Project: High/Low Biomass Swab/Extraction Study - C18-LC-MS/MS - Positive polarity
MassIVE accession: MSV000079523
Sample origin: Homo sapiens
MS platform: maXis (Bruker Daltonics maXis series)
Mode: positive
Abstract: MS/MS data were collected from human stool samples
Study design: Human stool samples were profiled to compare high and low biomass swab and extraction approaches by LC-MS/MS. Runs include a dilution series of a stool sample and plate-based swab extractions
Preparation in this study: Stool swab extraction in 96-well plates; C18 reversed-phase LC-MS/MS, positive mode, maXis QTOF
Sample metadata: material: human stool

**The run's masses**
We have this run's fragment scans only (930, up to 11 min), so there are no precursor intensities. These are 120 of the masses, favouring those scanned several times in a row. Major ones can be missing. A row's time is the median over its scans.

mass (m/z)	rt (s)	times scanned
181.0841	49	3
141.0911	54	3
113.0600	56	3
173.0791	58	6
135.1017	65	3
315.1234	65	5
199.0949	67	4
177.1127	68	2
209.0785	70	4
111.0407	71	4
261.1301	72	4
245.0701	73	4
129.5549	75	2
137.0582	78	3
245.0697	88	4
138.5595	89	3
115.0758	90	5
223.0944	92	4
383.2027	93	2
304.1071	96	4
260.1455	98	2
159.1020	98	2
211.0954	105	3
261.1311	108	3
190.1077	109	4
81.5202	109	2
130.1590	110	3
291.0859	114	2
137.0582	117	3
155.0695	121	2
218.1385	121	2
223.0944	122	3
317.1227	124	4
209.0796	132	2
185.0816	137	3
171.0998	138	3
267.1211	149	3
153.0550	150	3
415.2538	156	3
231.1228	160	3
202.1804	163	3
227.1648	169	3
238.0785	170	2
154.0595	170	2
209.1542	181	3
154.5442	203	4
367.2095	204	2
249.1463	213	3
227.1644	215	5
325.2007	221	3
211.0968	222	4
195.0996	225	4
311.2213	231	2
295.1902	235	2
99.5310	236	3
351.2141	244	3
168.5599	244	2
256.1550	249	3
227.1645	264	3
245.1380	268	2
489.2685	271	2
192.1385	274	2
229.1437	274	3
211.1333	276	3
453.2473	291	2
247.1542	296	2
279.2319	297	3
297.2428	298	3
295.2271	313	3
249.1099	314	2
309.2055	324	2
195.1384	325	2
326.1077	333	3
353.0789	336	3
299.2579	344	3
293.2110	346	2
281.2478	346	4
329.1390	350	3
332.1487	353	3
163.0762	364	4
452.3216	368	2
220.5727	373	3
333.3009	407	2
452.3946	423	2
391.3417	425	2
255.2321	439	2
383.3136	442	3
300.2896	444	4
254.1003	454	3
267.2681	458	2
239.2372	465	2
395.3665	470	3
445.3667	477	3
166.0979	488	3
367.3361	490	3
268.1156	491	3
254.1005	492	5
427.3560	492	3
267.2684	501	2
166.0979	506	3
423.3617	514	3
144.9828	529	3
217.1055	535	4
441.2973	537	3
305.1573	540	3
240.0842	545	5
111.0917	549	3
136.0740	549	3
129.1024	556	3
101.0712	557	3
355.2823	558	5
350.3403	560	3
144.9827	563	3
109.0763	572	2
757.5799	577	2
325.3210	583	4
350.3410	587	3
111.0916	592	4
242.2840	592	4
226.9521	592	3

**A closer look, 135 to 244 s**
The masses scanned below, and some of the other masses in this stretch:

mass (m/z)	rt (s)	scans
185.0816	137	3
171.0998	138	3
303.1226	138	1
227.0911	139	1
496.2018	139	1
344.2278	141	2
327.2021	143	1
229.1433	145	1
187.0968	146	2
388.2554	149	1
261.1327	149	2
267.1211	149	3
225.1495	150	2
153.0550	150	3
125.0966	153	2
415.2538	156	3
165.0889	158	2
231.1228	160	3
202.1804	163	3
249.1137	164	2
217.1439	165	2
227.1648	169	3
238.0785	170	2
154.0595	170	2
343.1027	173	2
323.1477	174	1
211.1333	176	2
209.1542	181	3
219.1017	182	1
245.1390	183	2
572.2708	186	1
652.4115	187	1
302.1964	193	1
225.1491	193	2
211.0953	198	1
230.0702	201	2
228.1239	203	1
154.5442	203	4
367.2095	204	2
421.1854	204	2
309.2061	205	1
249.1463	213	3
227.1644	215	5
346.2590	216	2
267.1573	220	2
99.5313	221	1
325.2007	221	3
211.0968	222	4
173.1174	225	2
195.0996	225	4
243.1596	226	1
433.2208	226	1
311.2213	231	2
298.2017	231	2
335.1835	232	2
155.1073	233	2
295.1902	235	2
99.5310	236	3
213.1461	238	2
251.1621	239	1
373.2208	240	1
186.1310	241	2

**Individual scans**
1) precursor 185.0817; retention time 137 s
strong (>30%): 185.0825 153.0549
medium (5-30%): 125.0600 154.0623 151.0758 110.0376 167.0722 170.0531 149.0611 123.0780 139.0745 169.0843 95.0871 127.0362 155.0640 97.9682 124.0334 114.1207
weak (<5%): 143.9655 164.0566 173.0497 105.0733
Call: The ion is C9H13O4+.
Assigned peaks:
- 95.0871 C7H11+ (C2H2O4 lost)
- 125.0600 C7H9O2+ (C2H4O2 lost)
- 139.0745 C8H11O2+ (CH2O2 lost)
- 149.0611 C9H9O2+ (2 H2O lost)
- 153.0549 C8H9O3+ (CH4O lost)
- 185.0825 precursor
Candidates for C9H12O4 [M+H]+, with the chance of each:
- 3,4,5-Trimethoxyphenol, COc1cc(O)cc(OC)c1OC: 32%
- 2,3,5-trimethoxyphenol, COc1cc(O)c(OC)c(OC)c1: 7%
- 2,4,5-trimethoxyphenol, COc1cc(OC)c(OC)cc1O: 7%
- something else: 54%

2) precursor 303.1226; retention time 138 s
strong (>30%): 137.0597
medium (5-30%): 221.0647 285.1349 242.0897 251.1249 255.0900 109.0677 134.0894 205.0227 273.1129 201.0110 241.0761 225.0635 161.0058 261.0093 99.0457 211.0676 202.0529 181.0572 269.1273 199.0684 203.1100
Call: Best ion formula, uncertain: C17H19O5+. This scan alone may not settle the call. Some main peaks are unassigned, so the spectrum may be mixed.

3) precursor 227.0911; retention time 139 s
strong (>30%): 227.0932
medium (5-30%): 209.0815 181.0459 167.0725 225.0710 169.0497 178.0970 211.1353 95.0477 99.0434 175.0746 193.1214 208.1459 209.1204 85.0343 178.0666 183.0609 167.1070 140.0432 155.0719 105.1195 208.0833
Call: Best ion formula, uncertain: C11H15O5+.

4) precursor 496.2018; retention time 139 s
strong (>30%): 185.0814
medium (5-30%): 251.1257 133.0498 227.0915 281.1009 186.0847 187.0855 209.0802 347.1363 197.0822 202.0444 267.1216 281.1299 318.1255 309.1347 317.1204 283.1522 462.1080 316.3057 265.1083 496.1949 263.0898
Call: Ion C20H34NO13+, likely [M+NH4]+ of C20H30O13; structure open.
Assigned peaks:
- 133.0498 C5H9O4+
- 185.0814 C9H13O4+
- 197.0822 C10H13O4+
- 209.0802 C11H13O4+
- 227.0915 C11H15O5+
- 251.1257 C14H19O4+
- 263.0898 C14H15O5+
- 265.1083 C14H17O5+
- 267.1216 C14H19O5+
- 283.1522 C15H23O5+
- 317.1204 C14H21O8+

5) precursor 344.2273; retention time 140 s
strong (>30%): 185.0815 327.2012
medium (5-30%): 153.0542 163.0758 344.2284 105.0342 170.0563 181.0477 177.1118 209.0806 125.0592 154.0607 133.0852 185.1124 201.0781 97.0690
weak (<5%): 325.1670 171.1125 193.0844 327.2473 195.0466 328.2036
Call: [M+NH4]+ of C14H30O8, probably heptaethylene glycol, OCCOCCOCCOCCOCCOCCOCCO. This scan alone may not settle the call.
Assigned peaks:
- 105.0342 C7H5O+
- 125.0592 C7H9O2+
- 133.0852 C6H13O3+ (piece *CCOCCOCCO)
- 153.0542 C8H9O3+
- 163.0758 C10H11O2+
- 177.1118 C8H17O4+ (piece *CCOCCOCCOCCO)
- 185.0815 C9H13O4+
- 327.2012 C14H31O8+ (NH3 lost)
- 344.2284 precursor
Candidates for C14H30O8 [M+NH4]+, with the chance of each:
- heptaethylene glycol, OCCOCCOCCOCCOCCOCCOCCO: 73%
- something else: 27%

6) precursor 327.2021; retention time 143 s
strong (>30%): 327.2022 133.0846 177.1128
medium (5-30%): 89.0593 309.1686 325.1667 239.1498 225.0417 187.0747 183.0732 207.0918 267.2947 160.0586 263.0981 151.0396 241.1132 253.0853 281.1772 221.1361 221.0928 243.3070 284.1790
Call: Comes out with scan 5, and together they fit one molecule, C14H30O8, as [M+NH4]+ there and [M+H]+ here. Tentatively heptaethylene glycol, OCCOCCOCCOCCOCCOCCOCCO (C14H30O8, [M+H]+).

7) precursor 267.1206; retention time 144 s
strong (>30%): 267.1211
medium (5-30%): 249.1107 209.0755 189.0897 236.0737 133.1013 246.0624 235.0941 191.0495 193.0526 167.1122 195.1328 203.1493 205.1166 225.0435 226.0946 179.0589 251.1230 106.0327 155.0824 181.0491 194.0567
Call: Best ion formula, uncertain: C14H19O5+. This scan alone may not settle the call. Some main peaks are unassigned, so the spectrum may be mixed.

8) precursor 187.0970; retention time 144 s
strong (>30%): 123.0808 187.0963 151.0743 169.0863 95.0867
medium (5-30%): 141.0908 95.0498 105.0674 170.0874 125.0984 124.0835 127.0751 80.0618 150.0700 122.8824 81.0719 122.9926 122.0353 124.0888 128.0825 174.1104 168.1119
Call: The ion is C9H15O4+.
Assigned peaks:
- 95.0498 C6H7O+ (C3H8O3 lost)
- 95.0867 C7H11+ (C2H4O4 lost)
- 123.0808 C8H11O+ (CH2O2 + H2O lost)
- 127.0751 C7H11O2+ (C2H4O2 lost)
- 141.0908 C8H13O2+ (CH2O2 lost)
- 151.0743 C9H11O2+ (2 H2O lost)
- 169.0863 C9H13O3+ (H2O lost)
- 187.0963 precursor

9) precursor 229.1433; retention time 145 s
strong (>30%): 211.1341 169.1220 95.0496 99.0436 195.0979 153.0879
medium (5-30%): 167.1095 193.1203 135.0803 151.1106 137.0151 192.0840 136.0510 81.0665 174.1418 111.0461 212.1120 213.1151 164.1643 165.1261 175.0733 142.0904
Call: Best ion formula, uncertain: C12H21O4+. Some main peaks are unassigned, so the spectrum may be mixed.

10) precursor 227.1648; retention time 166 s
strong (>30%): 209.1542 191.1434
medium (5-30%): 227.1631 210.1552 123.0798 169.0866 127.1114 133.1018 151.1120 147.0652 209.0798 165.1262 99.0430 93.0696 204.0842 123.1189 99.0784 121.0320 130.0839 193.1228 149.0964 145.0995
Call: The ion is C13H23O3+.
Assigned peaks:
- 93.0696 C7H9+
- 99.0430 C5H7O2+
- 123.0798 C8H11O+
- 127.1114 C8H15O+
- 133.1018 C10H13+
- 149.0964 C10H13O+
- 151.1120 C10H15O+ (C3H8O2 lost)
- 165.1262 C11H17O+ (C2H6O2 lost)
- 169.0866 C9H13O3+ (C4H10 lost)
- 191.1434 C13H19O+ (2 H2O lost)
- 193.1228 C12H17O2+
- 209.1542 C13H21O2+ (H2O lost)
- 227.1631 precursor

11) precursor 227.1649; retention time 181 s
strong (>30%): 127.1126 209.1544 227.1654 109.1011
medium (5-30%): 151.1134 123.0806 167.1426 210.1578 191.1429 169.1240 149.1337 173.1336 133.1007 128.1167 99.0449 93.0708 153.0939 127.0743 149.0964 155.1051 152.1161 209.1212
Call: The ion is C13H23O3+.
Assigned peaks:
- 93.0708 C7H9+
- 99.0449 C5H7O2+
- 109.1011 C8H13+
- 123.0806 C8H11O+
- 127.0743 C7H11O2+
- 127.1126 C8H15O+
- 133.1007 C10H13+
- 149.0964 C10H13O+
- 149.1337 C11H17+ (C2H6O3 lost)
- 151.1134 C10H15O+ (C3H8O2 lost)
- 167.1426 C11H19O+ (C2H4O2 lost)
- 169.1240 C10H17O2+ (C3H6O lost)
- 173.1336 C13H17+ (3 H2O lost)
- 191.1429 C13H19O+ (2 H2O lost)
- 209.1544 C13H21O2+ (H2O lost)
- 227.1654 precursor

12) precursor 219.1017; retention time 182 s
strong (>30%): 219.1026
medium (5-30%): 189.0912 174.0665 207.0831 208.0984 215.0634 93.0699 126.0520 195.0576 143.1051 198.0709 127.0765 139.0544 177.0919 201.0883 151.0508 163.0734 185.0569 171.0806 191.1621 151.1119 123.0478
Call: Best ion formula, uncertain: C13H15O3+. Some main peaks are unassigned, so the spectrum may be mixed.

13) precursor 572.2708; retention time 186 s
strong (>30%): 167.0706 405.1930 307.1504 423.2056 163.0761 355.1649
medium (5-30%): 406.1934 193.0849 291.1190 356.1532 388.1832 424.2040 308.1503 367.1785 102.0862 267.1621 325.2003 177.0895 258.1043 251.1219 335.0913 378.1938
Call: Best ion formula, uncertain: C27H42NO12+.
Assigned peaks:
- 163.0761 C10H11O2+
- 167.0706 C9H11O3+
- 177.0895 C11H13O2+
- 193.0849 C11H13O3+
- 291.1190 C23H15+
- 307.1504 C24H19+
- 308.1503 C16H22NO5+
- 325.2003 C18H29O5+
- 356.1532 C13H26NO10+
- 367.1785 C19H27O7+
- 378.1938 C20H28NO6+
- 388.1832 C14H30NO11+
- 405.1930 C22H29O7+

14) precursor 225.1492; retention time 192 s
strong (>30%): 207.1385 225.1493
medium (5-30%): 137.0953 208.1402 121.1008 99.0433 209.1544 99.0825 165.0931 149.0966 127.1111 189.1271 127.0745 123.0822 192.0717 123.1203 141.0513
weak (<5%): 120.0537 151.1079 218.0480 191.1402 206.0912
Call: Ion C13H21O3+, likely [M+H]+ of C13H20O3; structure open.
Assigned peaks:
- 99.0433 C5H7O2+
- 121.1008 C9H13+
- 127.0745 C7H11O2+ (C6H10O lost)
- 127.1111 C8H15O+ (C5H6O2 lost)
- 137.0953 C9H13O+ (C4H8O2 lost)
- 149.0966 C10H13O+ (C3H8O2 lost)
- 189.1271 C13H17O+ (2 H2O lost)
- 207.1385 C13H19O2+ (H2O lost)
- 225.1493 precursor

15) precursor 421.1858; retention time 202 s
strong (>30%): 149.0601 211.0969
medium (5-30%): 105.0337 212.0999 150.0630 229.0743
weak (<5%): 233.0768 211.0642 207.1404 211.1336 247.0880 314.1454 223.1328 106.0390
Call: The ion is C22H29O8+. Class: Benzene and substituted derivatives.
Assigned peaks:
- 105.0337 C7H5O+
- 149.0601 C9H9O2+
- 211.0969 C11H15O4+

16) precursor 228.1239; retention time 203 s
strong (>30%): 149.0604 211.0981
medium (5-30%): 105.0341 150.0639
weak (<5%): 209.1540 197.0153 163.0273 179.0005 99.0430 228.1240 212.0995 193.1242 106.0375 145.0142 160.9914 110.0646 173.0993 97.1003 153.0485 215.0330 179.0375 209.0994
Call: [M+NH4]+ of C11H14O4, probably 2-(2-Hydroxyethoxy)ethyl benzoate, O=C(OCCOCCO)c1ccccc1. Class: Benzene and substituted derivatives. This scan alone may not settle the call.
Assigned peaks:
- 105.0341 C7H5O+ benzoyl
- 149.0604 C9H9O2+ (piece *CCOC(=O)c1ccccc1)
- 211.0981 C11H15O4+ (NH3 lost)
- 228.1240 precursor
Candidates for C11H14O4 [M+NH4]+, with the chance of each:
- 2-(2-Hydroxyethoxy)ethyl benzoate, O=C(OCCOCCO)c1ccccc1: 71%
- something else: 29%

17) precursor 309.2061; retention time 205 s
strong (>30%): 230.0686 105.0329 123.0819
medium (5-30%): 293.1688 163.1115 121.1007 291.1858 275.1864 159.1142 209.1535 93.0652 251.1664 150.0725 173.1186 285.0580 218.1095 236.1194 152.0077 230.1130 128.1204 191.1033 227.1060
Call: Best ion formula, uncertain: C18H29O4+. Some main peaks are unassigned, so the spectrum may be mixed.

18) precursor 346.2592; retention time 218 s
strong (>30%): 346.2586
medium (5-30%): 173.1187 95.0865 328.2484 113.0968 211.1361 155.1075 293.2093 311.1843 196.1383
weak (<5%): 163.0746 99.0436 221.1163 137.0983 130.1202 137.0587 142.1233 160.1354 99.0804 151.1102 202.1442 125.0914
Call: Best ion formula, uncertain: C18H36NO5+.
Assigned peaks:
- 95.0865 C7H11+
- 99.0436 C5H7O2+
- 99.0804 C6H11O+
- 113.0968 C7H13O+
- 137.0587 C8H9O2+
- 142.1233 C8H16NO+
- 155.1075 C9H15O2+
- 163.0746 C10H11O2+
- 173.1187 C9H17O3+
- 202.1442 C10H20NO3+
- 293.2093 C18H29O3+ (2 H2O + NH3 lost)
- 328.2484 C18H34NO4+ (H2O lost)
- 346.2586 precursor

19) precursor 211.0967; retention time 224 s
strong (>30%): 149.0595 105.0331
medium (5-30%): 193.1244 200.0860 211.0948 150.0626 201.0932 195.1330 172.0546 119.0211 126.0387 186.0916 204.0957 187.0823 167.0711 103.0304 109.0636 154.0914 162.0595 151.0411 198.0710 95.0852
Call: Ion C11H15O4+, likely [M+H]+ of C11H14O4; structure open.
Assigned peaks:
- 95.0852 C7H11+
- 105.0331 C7H5O+
- 109.0636 C7H9O+
- 149.0595 C9H9O2+ (C2H6O2 lost)
- 167.0711 C9H11O3+ (C2H4O lost)
- 211.0948 precursor
Candidates for C11H14O4 [M+H]+, with the chance of each:
- 2-(2-Hydroxyethoxy)ethyl benzoate, O=C(OCCOCCO)c1ccccc1: 29%
- something else: 71%

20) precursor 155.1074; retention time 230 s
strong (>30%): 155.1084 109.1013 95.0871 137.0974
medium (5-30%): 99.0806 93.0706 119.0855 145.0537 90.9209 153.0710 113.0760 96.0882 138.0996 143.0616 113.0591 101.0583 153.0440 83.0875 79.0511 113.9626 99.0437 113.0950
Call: Ion C9H15O2+, likely [M+H]+ of C9H14O2; structure open.
Assigned peaks:
- 93.0706 C7H9+ (C2H6O2 lost)
- 95.0871 C7H11+ (C2H4O2 lost)
- 99.0437 C5H7O2+ (C4H8 lost)
- 99.0806 C6H11O+ (C3H4O lost)
- 101.0583 C5H9O2+ (C4H6 lost)
- 109.1013 C8H13+ (CH2O2 lost)
- 113.0591 C6H9O2+ (C3H6 lost)
- 113.0950 C7H13O+ (C2H2O lost)
- 119.0855 C9H11+ (2 H2O lost)
- 137.0974 C9H13O+ (H2O lost)
- 155.1084 precursor
Candidates for C9H14O2 [M+H]+, with the chance of each:
- 5-pent-1-enyloxolan-2-one, CCCC=CC1CCC(=O)O1: 13%
- 5-(3-methylbut-1-enyl)oxolan-2-one, CC(C)C=CC1CCC(=O)O1: 4%
- something else: 83%

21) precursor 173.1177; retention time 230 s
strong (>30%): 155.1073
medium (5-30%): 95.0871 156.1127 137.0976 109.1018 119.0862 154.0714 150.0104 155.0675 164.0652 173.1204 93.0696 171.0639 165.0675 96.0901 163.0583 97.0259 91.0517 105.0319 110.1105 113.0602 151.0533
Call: Ion C9H17O3+, likely [M+H]+ of C9H16O3; structure open. This scan alone may not settle the call.
Assigned peaks:
- 93.0696 C7H9+
- 95.0871 C7H11+ (C2H6O3 lost)
- 109.1018 C8H13+ (CH2O2 + H2O lost)
- 113.0602 C6H9O2+ (C3H8O lost)
- 119.0862 C9H11+ (3 H2O lost)
- 137.0976 C9H13O+ (2 H2O lost)
- 155.1073 C9H15O2+ (H2O lost)

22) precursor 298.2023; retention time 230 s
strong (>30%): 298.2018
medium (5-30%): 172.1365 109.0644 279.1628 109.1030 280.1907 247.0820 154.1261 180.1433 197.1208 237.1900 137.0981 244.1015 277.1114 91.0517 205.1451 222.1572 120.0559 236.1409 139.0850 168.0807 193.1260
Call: Best ion formula, uncertain: C16H28NO4+.

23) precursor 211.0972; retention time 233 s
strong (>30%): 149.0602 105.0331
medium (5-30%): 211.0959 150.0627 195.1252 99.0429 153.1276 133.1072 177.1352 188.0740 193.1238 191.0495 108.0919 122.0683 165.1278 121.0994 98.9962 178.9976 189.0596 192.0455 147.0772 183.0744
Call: Ion C11H15O4+, likely [M+H]+ of C11H14O4; structure open.
Assigned peaks:
- 99.0429 C5H7O2+
- 105.0331 C7H5O+
- 149.0602 C9H9O2+ (C2H6O2 lost)
- 211.0959 precursor
Candidates for C11H14O4 [M+H]+, with the chance of each:
- 2-(2-Hydroxyethoxy)ethyl benzoate, O=C(OCCOCCO)c1ccccc1: 29%
- something else: 71%

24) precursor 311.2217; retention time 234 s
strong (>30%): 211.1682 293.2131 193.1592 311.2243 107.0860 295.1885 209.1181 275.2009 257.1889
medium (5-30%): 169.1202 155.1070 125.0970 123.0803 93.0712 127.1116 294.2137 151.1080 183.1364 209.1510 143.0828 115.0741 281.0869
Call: The ion is C18H31O4+.
Assigned peaks:
- 93.0712 C7H9+
- 107.0860 C8H11+
- 115.0741 C6H11O2+
- 123.0803 C8H11O+
- 125.0970 C8H13O+
- 127.1116 C8H15O+
- 155.1070 C9H15O2+
- 183.1364 C11H19O2+
- 193.1592 C13H21O+
- 209.1181 C12H17O3+
- 211.1682 C13H23O2+
- 257.1889 C18H25O+ (3 H2O lost)
- 275.2009 C18H27O2+ (2 H2O lost)
- 293.2131 C18H29O3+ (H2O lost)
- 295.1885 C17H27O4+ (CH4 lost)
- 311.2243 precursor

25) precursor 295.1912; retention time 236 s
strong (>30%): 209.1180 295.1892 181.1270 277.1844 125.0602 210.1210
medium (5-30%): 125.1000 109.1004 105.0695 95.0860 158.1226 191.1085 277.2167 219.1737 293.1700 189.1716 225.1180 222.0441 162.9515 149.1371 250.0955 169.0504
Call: Best ion formula, uncertain: C17H27O4+.

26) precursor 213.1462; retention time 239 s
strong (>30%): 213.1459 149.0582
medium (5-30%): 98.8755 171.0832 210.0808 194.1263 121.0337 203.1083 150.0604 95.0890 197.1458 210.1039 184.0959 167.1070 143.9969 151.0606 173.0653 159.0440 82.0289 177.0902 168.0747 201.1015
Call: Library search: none. No confident formula.

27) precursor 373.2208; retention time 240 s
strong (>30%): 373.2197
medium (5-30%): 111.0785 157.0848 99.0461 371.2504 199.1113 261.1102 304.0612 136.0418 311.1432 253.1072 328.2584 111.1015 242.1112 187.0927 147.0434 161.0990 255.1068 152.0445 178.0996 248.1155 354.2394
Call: Best ion formula, uncertain: C19H33O7+. Another ion of the same compound would help confirm this. Some main peaks are unassigned, so the spectrum may be mixed.

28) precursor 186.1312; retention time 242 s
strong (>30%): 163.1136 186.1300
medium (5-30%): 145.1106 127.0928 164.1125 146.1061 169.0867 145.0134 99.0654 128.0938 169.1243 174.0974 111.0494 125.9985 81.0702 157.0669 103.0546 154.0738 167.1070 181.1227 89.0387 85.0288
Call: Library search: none. No confident formula. Fragments with one fitting formula: 81.0702 C6H9+.

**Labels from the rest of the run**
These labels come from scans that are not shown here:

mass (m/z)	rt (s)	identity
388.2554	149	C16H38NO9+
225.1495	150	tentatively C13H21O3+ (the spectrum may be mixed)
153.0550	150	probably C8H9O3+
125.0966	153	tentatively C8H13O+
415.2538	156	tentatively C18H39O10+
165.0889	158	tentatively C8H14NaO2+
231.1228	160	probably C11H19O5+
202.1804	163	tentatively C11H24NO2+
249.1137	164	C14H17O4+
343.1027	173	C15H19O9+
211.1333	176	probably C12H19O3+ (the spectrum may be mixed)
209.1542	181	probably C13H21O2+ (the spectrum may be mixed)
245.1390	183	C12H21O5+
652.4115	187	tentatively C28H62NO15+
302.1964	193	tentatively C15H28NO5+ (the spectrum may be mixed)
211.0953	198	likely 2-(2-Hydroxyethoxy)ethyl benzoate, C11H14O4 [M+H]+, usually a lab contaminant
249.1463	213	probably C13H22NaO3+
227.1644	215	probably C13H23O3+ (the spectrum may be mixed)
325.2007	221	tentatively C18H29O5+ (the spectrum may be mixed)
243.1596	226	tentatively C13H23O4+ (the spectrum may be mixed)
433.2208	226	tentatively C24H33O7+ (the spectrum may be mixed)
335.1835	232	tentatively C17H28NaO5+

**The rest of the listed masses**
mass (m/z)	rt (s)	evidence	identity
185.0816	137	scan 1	C9H13O4+
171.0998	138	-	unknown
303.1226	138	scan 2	tentatively C17H19O5+ (the spectrum may be mixed)
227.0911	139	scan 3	tentatively C11H15O5+
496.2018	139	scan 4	probably C20H30O13 [M+NH4]+
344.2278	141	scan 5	likely heptaethylene glycol, C14H30O8 [M+NH4]+, usually a lab contaminant
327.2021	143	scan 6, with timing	probably [M+H]+ of the molecule that gives 344.2278 (likely heptaethylene glycol), usually a lab contaminant
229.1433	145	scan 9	tentatively C12H21O4+ (the spectrum may be mixed)
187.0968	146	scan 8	C9H15O4+
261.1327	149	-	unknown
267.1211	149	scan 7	tentatively C14H19O5+ (the spectrum may be mixed)
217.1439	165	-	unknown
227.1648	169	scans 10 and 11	C13H23O3+
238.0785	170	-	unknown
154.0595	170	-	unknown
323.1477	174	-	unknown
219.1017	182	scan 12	tentatively C13H15O3+ (the spectrum may be mixed)
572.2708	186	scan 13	tentatively C27H42NO12+
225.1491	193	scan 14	probably C13H20O3 [M+H]+
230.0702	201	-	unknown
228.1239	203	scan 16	likely 2-(2-Hydroxyethoxy)ethyl benzoate, C11H14O4 [M+NH4]+, usually a lab contaminant
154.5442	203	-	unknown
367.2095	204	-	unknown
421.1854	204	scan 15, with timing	probably [2M+H]+ of the molecule that gives 228.1239 (likely 2-(2-Hydroxyethoxy)ethyl benzoate), usually a lab contaminant
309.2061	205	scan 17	tentatively C18H29O4+ (the spectrum may be mixed)
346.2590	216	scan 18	tentatively C18H36NO5+
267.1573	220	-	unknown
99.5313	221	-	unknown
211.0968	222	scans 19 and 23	probably C11H14O4 [M+H]+
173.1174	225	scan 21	probably C9H16O3 [M+H]+
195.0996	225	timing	probably [M+Na]+ of the molecule that gives 173.1174 (C9H16O3)
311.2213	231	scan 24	C18H31O4+
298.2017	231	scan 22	tentatively C16H28NO4+
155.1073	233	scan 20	probably C9H14O2 [M+H]+
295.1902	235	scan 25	tentatively C17H27O4+
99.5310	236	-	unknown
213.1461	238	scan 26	unknown
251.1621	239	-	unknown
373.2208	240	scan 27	tentatively C19H33O7+ (the spectrum may be mixed)
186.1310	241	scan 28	unknown

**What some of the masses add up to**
- At 141 s, 2 masses probably come from one molecule, likely heptaethylene glycol (C14H30O8), usually a lab contaminant: 344.2278 [M+NH4]+ and 327.2021 [M+H]+.
- At 203 s, 2 masses probably come from one molecule, likely 2-(2-Hydroxyethoxy)ethyl benzoate (C11H14O4), usually a lab contaminant: 228.1239 [M+NH4]+ and 421.1854 [2M+H]+.
- At 225 s, 2 masses probably come from one molecule, C9H16O3: 173.1174 [M+H]+ and 195.0996 [M+Na]+.